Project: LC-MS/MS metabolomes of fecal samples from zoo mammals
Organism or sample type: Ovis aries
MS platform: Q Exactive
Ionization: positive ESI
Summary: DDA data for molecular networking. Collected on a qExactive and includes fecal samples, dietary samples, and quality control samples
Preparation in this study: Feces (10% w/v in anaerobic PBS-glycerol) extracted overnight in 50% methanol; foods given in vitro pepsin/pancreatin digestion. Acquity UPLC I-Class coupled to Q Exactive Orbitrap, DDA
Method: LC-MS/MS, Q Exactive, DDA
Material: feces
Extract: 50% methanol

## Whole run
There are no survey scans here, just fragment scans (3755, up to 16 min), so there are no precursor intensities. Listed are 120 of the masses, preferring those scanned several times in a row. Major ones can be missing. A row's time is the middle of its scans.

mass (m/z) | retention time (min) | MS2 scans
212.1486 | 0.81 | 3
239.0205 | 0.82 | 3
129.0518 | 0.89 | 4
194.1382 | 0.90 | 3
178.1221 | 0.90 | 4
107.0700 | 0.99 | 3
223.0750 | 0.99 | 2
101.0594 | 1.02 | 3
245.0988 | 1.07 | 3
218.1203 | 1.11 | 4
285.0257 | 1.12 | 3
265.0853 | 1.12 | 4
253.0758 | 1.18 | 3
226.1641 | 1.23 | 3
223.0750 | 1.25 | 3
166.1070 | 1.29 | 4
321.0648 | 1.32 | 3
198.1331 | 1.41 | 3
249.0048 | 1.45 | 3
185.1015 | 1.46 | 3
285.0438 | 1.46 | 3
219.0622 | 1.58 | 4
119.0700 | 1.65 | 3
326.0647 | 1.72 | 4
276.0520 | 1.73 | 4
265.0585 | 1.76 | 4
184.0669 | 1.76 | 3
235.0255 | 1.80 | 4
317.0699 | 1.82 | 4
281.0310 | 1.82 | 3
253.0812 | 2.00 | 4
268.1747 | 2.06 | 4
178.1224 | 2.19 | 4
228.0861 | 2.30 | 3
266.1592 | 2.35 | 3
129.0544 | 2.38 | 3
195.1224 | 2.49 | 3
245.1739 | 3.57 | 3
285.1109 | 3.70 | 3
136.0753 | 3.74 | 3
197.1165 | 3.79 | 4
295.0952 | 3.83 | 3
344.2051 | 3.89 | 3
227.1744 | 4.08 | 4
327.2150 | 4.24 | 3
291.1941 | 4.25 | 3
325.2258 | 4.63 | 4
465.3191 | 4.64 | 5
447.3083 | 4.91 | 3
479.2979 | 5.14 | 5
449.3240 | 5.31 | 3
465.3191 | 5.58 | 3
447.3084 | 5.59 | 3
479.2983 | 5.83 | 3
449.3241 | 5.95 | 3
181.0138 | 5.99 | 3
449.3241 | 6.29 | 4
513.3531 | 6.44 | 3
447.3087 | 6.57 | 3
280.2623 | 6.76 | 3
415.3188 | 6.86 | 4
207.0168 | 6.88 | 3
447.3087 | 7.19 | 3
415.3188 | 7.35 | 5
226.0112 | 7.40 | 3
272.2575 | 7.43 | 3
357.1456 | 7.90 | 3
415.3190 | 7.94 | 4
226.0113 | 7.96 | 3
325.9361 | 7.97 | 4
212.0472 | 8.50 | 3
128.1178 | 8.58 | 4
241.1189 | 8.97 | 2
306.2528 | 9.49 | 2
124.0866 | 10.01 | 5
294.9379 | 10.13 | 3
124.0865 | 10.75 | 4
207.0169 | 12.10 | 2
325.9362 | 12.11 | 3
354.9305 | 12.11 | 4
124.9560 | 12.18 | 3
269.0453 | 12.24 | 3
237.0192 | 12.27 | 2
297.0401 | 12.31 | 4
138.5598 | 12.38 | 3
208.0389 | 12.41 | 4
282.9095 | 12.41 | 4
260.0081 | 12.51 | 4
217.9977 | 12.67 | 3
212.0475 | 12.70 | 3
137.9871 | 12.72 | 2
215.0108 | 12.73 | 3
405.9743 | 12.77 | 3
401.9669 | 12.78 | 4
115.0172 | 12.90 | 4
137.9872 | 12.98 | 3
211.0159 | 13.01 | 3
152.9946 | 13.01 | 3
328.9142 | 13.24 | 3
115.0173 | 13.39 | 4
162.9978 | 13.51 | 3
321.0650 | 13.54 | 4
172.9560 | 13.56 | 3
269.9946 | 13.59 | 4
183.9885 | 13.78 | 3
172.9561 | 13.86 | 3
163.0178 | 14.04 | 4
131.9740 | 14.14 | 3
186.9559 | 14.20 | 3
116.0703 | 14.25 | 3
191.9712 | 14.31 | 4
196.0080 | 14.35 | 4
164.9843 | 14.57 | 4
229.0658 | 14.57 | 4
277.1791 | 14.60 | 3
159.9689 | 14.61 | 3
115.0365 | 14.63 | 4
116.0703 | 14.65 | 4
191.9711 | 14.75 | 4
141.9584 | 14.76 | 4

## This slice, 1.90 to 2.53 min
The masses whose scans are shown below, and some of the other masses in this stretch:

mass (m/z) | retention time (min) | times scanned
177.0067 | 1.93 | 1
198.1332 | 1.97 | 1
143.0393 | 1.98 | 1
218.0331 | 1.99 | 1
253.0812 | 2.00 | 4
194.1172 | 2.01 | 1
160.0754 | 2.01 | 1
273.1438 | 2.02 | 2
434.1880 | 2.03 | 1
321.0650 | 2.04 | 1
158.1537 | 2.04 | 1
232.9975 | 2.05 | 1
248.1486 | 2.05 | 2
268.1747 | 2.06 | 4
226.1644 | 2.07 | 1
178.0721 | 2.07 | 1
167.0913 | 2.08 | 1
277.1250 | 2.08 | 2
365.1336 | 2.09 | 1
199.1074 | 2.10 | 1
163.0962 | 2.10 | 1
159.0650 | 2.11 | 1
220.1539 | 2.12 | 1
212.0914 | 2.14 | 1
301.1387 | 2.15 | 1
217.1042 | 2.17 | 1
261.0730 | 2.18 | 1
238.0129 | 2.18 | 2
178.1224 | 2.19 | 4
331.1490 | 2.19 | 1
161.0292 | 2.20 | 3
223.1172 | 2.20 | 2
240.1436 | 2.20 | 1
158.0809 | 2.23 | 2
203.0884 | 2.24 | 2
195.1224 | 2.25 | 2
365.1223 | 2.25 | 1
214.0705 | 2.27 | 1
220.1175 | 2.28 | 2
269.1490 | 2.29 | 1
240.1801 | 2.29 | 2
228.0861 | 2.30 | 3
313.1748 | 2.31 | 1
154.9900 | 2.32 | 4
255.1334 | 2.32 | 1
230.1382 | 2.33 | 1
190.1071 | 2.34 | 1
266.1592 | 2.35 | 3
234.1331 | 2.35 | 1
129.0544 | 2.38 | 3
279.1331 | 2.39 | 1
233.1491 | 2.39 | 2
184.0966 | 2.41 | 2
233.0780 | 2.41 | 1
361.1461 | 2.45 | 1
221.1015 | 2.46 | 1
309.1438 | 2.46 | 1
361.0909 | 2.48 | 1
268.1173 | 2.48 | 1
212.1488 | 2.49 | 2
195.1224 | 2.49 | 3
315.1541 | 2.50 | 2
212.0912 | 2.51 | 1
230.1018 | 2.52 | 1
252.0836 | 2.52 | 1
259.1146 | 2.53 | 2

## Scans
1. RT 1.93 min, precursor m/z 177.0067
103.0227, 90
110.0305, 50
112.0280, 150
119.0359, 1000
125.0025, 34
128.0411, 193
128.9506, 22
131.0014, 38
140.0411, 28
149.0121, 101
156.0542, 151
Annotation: Likely metal adduct ion. A better scan would help confirm this.

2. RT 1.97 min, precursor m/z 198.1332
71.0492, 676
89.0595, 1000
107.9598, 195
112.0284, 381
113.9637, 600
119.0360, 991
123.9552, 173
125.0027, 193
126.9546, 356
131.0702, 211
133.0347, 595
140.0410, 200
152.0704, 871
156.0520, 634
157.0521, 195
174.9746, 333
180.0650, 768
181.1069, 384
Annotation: The ion is C7H20NO5+. A better scan would help confirm this. Much of the strong signal is not assigned to this ion.

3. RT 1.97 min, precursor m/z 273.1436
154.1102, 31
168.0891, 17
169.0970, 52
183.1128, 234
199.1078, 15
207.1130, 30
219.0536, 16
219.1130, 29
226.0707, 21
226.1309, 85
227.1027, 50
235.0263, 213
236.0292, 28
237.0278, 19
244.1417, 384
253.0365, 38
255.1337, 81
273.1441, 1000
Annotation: Ion C12H21N2O5+, likely [M+H]+ of C12H20N2O5; structure open.
Fragment ions:
  169.0970: C8H13N2O2+
  183.1128: C9H15N2O2+ loss of C3H6O3
  207.1130: C11H15N2O2+
  219.1130: C12H15N2O2+ loss of 3 H2O
  226.1309: C11H18N2O3+•
  227.1027: C10H15N2O4+ loss of C2H6O
  255.1337: C12H19N2O4+ loss of H2O
  273.1441: C12H21N2O5+ (precursor)

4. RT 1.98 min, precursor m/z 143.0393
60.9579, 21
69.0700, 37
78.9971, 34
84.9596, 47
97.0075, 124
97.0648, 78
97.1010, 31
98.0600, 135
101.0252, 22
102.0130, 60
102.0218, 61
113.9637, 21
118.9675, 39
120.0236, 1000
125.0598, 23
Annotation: Low-mass fragments fit 98.0600 C5H8NO+, 97.0648 C6H9O+.

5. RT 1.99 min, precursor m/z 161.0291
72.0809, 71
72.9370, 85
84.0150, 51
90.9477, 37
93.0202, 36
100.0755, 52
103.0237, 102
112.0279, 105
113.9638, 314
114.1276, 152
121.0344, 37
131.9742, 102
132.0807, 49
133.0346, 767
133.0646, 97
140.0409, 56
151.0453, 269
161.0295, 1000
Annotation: Precursor loses CO to 133.0346.

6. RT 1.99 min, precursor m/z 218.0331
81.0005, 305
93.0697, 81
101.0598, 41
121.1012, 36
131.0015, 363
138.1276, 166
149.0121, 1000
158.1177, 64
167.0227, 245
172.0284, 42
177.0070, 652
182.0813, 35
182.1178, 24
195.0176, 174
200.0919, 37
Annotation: Likely metal adduct ion.

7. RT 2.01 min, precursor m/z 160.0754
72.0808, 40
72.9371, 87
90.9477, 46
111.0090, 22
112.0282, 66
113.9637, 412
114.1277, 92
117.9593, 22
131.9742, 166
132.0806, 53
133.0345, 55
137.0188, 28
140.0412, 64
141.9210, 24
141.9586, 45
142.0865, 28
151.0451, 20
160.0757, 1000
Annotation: Ion formula probably C10H10NO+. A better scan would help confirm this.

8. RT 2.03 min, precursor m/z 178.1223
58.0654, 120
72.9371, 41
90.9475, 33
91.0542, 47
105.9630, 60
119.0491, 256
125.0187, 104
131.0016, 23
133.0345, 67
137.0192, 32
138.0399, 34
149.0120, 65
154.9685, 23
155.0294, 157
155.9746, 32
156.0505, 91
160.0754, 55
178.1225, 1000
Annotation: Ion formula probably C11H16NO+.

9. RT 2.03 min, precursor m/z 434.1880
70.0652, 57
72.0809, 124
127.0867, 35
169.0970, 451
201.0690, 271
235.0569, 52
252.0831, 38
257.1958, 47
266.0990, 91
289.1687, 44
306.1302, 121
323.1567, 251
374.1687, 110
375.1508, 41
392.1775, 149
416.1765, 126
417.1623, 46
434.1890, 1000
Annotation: Ion C17H32N5O4S2+, likely [M+H]+ of C17H31N5O4S2; structure open. A better scan would help confirm this.
Fragment ions:
  70.0652: C4H8N+
  72.0809: C4H10N+
  127.0867: C6H11N2O+
  169.0970: C8H13N2O2+
  266.0990: C9H20N3O2S2+
  289.1687: C12H25N4O2S+
  306.1302: C12H24N3O2S2+
  323.1567: C12H27N4O2S2+
  374.1687: C15H28N5O2S2+ loss of C2H4O2
  375.1508: C15H27N4O3S2+ loss of C2H5NO
  392.1775: C15H30N5O3S2+ loss of C2H2O
  417.1623: C17H29N4O4S2+ loss of NH3
  434.1890: C17H32N5O4S2+ (precursor)

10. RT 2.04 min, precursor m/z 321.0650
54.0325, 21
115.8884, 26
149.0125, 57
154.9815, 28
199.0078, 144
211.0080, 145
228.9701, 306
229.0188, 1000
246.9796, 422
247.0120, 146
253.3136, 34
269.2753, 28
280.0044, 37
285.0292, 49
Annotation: Reads as iron adduct ion (FeC15H18N2ONa+). A better scan would help confirm this.

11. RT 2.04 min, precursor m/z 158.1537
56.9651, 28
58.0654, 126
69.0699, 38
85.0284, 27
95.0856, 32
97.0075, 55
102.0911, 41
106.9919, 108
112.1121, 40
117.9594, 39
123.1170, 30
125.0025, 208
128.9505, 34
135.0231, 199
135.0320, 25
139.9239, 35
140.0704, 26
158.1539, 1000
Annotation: Ion formula probably C9H20NO+. A better scan would help confirm this.

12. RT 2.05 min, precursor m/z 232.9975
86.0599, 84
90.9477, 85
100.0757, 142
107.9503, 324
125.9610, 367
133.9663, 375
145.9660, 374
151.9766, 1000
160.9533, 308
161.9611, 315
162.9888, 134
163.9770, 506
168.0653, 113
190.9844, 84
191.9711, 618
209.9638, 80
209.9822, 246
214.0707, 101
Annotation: Likely inorganic or metal-containing ion.

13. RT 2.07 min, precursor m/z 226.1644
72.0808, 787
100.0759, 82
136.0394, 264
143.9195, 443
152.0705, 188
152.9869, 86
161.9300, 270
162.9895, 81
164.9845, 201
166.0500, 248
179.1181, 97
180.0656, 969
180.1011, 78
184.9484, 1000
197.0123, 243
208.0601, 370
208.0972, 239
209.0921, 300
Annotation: Low-mass fragments fit 72.0808 C4H10N+.

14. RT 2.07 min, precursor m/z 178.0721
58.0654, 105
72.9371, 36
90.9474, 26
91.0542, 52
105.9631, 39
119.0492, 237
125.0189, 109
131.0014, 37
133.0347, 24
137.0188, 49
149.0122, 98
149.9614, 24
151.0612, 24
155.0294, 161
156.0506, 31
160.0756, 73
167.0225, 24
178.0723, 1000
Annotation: The ion is C7H8N5O+. May be an in-source fragment.

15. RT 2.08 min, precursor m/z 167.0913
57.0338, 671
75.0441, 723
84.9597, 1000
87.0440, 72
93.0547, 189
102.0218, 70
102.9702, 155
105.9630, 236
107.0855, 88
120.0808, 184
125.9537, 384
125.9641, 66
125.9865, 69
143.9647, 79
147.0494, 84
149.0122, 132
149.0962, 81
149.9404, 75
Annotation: Low-mass fragments fit 93.0547 C3H9O3+, 75.0441 C3H7O2+.

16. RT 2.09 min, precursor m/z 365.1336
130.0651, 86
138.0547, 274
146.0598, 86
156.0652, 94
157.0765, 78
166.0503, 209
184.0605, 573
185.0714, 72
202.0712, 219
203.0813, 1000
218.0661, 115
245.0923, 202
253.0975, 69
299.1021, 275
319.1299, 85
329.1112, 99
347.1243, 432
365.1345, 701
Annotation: Ion formula probably C17H21N2O7+.
Fragment ions:
  130.0651: C9H8N+
  138.0547: C7H8NO2+
  146.0598: C9H8NO+
  156.0652: C7H10NO3+
  157.0765: C10H9N2+
  166.0503: C8H8NO3+
  184.0605: C8H10NO4+
  185.0714: C11H9N2O+
  202.0712: C8H12NO5+
  203.0813: C11H11N2O2+
  218.0661: C8H12NO6+
  245.0923: C13H13N2O3+
  253.0975: C15H13N2O2+
  299.1021: C16H15N2O4+
  319.1299: C16H19N2O5+ loss of CH2O2
  347.1243: C17H19N2O6+ loss of H2O
  365.1345: C17H21N2O7+ (precursor)

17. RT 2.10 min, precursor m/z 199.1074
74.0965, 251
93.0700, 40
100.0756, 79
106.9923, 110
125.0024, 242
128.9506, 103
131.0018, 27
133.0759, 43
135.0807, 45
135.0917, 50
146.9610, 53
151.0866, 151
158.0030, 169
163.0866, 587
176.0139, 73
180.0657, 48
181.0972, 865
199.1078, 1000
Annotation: Ion C9H15N2O3+, likely [M+H]+ of C9H14N2O3; structure open.
Possible structures for C9H14N2O3 [M+H]+ (probability):
  2-Methyl-3-(2',3',4'-trihydroxybutyl)pyrazine, Cc1nccnc1CC(O)C(O)CO 0.29
  OCCc1cnc(CCO)c(CO)n1 (in silico) 0.04
  something else 0.67
Fragment ions:
  74.0965: C4H12N+
  93.0700: C7H9+
  100.0756: C5H10NO+ loss of C4H5NO2
  133.0759: C8H9N2+
  135.0917: C8H11N2+ loss of CH2O2 + H2O
  151.0866: C8H11N2O+ loss of CH4O2
  163.0866: C9H11N2O+ loss of 2 H2O
  181.0972: C9H13N2O2+ loss of H2O
  199.1078: C9H15N2O3+ (precursor)

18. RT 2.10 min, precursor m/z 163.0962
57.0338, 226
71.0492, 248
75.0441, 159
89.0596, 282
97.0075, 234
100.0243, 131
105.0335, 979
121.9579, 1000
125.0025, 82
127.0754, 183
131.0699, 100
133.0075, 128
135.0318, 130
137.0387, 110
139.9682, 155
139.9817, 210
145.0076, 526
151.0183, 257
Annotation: Ion formula probably C7H15O4+. Much of the strong signal is not assigned to this ion.

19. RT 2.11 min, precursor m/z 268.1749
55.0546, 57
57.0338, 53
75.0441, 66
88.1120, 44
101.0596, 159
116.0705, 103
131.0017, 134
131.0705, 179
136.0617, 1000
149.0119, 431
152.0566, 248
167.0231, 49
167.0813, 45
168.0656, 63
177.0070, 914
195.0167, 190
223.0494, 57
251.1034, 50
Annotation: Ion formula probably C11H26NO6+. The call may need more than this one scan.

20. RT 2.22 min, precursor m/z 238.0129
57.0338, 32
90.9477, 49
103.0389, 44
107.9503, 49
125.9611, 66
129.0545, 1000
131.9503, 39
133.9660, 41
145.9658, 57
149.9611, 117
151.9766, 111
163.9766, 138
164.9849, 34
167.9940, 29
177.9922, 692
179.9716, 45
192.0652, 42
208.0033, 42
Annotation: Likely inorganic or metal-containing ion.

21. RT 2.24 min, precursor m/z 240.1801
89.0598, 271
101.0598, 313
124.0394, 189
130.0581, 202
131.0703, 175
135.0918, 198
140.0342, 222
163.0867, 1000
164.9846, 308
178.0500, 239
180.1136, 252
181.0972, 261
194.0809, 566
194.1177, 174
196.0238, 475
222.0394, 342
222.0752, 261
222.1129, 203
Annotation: Ion formula probably C10H26NO5+. A better scan would help confirm this. Much of the strong signal is not assigned to this ion.

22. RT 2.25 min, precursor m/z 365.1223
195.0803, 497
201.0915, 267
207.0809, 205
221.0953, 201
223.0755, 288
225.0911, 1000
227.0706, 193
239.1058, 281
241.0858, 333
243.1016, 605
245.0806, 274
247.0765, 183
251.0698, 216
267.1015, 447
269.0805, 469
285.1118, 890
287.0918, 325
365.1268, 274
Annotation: Ion formula probably C18H21O8+.
Fragment ions:
  195.0803: C14H11O+
  201.0915: C13H13O2+
  207.0809: C15H11O+
  221.0953: C16H13O+
  223.0755: C15H11O2+
  225.0911: C15H13O2+
  227.0706: C14H11O3+
  239.1058: C16H15O2+
  241.0858: C15H13O3+
  243.1016: C15H15O3+
  245.0806: C14H13O4+
  251.0698: C16H11O3+
  267.1015: C17H15O3+
  269.0805: C16H13O4+
  285.1118: C17H17O4+ loss of CH4O4
  287.0918: C16H15O5+ loss of C2H6O3
  365.1268: C18H21O8+ (precursor)

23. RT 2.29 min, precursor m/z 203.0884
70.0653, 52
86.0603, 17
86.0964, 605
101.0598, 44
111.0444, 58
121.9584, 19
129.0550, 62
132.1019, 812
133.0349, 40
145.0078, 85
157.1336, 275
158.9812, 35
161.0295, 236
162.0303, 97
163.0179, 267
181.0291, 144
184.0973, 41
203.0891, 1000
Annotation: No annotation.

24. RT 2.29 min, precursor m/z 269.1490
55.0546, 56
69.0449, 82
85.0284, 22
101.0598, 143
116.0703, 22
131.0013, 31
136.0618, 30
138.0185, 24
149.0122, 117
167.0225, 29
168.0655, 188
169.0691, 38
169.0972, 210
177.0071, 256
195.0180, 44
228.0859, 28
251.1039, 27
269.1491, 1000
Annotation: Low-mass fragments fit 169.0972 C8H13N2O2+, 168.0655 C8H10NO3+, 136.0618 C5H6N5+, 116.0703 C5H10NO2+, 101.0598 C5H9O2+, 85.0284 C4H5O2+, 69.0449 C3H5N2+, 55.0546 C4H7+.

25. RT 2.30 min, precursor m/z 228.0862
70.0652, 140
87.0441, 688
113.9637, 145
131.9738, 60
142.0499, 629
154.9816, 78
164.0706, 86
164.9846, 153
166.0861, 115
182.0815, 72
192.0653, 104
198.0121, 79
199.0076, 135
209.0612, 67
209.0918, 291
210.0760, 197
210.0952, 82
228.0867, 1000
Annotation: The ion is C10H14NO5+. A better scan would help confirm this.
Fragment ions:
  70.0652: C4H8N+
  87.0441: C4H7O2+
  142.0499: C6H8NO3+ loss of C4H6O2
  164.0706: C9H10NO2+ loss of CH2O2 + H2O
  166.0861: C9H12NO2+ loss of CH2O3
  182.0815: C9H12NO3+ loss of CH2O2
  192.0653: C10H10NO3+ loss of 2 H2O
  210.0760: C10H12NO4+ loss of H2O
  228.0867: C10H14NO5+ (precursor)

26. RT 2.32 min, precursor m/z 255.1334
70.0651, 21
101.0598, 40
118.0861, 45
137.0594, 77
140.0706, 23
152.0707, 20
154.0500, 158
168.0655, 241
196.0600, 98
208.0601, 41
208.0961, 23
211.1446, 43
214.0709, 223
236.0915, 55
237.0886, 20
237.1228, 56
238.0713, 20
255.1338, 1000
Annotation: Ion formula probably C12H19N2O4+. A better scan would help confirm this.
Possible structures for C12H18N2O4 [M+H]+ (probability):
  pyrraline, NC(CCCCn1c(C=O)ccc1CO)C(=O)O 0.32
  something else 0.68
Fragment ions:
  70.0651: C4H8N+
  101.0598: C5H9O2+
  118.0861: C5H12NO2+
  137.0594: C8H9O2+
  140.0706: C7H10NO2+
  152.0707: C8H10NO2+
  154.0500: C7H8NO3+
  168.0655: C8H10NO3+ loss of C4H9NO
  196.0600: C9H10NO4+ loss of C3H9N
  208.0961: C11H14NO3+ loss of CH5NO
  211.1446: C11H19N2O2+ loss of CO2
  237.1228: C12H17N2O3+ loss of H2O
  255.1338: C12H19N2O4+ (precursor)

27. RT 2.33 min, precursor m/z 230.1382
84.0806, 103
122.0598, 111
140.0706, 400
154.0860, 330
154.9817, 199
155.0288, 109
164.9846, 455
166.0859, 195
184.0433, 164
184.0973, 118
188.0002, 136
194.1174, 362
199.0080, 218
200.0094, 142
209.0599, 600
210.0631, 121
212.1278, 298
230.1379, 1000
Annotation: Ion formula probably C11H20NO4+. The call may need more than this one scan.

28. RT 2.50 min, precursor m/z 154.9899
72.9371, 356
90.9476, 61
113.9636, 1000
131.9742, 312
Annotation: Likely inorganic or metal-containing ion.

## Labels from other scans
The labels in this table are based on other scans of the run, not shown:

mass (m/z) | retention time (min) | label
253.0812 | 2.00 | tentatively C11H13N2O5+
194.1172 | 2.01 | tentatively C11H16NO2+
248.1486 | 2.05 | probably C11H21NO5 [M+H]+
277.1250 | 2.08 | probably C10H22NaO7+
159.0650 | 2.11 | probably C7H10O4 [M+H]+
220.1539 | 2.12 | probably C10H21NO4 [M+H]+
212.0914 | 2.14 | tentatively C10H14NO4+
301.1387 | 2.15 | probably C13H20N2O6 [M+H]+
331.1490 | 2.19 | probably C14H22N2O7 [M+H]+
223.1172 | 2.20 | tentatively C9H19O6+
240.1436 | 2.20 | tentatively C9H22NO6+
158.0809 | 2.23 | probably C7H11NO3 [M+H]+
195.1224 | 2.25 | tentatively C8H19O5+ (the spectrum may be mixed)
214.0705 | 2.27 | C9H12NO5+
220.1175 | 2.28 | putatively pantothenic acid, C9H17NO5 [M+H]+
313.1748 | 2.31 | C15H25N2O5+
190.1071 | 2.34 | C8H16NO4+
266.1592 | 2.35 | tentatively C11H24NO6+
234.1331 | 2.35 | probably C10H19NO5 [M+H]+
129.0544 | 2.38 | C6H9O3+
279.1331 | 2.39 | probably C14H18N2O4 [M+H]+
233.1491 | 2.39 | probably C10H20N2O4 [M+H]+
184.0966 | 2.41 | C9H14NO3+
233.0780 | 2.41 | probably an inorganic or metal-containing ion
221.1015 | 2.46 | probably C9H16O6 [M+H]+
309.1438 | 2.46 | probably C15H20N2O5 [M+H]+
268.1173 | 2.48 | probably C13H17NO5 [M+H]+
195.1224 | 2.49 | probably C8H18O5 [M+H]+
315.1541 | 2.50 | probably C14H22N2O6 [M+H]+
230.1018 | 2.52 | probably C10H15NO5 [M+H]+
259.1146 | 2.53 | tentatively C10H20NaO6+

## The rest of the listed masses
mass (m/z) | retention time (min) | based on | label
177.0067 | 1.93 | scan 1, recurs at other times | probably a metal adduct ion (perhaps background, or a peak's tail)
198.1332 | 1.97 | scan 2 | probably C7H20NO5+ (the spectrum may be mixed)
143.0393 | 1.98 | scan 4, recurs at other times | unknown (perhaps background, or a peak's tail)
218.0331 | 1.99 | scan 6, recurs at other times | probably a metal adduct ion (perhaps background, or a peak's tail)
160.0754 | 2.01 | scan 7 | tentatively C10H10NO+
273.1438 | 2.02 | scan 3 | probably C12H20N2O5 [M+H]+
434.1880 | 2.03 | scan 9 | probably C17H31N5O4S2 [M+H]+
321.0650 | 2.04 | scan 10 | probably an iron adduct ion
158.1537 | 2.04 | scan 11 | tentatively C9H20NO+
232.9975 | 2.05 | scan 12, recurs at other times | probably an inorganic or metal-containing ion (perhaps background, or a peak's tail)
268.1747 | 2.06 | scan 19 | tentatively C11H26NO6+
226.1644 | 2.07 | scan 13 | unknown
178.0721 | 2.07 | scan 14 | probably C7H8N5O+
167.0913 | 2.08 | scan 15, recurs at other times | unknown (perhaps background, or a peak's tail)
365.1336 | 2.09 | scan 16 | tentatively C17H21N2O7+
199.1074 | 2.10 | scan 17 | probably C9H14N2O3 [M+H]+
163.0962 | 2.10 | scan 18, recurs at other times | tentatively C7H15O4+ (the spectrum may be mixed) (perhaps background, or a peak's tail)
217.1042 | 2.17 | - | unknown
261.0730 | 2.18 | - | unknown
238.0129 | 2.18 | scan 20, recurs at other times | probably an inorganic or metal-containing ion (perhaps background, or a peak's tail)
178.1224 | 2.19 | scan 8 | tentatively C11H16NO+
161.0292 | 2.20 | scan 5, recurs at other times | unknown (perhaps background, or a peak's tail)
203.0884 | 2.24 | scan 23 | unknown
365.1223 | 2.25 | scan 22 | tentatively C18H21O8+
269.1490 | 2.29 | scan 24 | unknown
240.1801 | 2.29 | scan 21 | tentatively C10H26NO5+ (the spectrum may be mixed), in a PEG-type series, so probably a contaminant
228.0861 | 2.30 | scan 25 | probably C10H14NO5+
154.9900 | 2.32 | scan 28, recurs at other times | probably an inorganic or metal-containing ion (perhaps background, or a peak's tail)
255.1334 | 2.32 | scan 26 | tentatively C12H19N2O4+
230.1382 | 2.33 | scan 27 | tentatively C11H20NO4+
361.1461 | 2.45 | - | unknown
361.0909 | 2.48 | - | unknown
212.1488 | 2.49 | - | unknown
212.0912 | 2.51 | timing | probably [M+H-H2O]+ of the molecule that gives 230.1018 (C10H15NO5)
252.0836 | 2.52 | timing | probably [M+Na]+ of the molecule that gives 230.1018 (C10H15NO5)

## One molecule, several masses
- At 2.52 min, 3 masses probably come from one molecule, C10H15NO5: 230.1018 [M+H]+, 252.0836 [M+Na]+ and 212.0912 [M+H-H2O]+.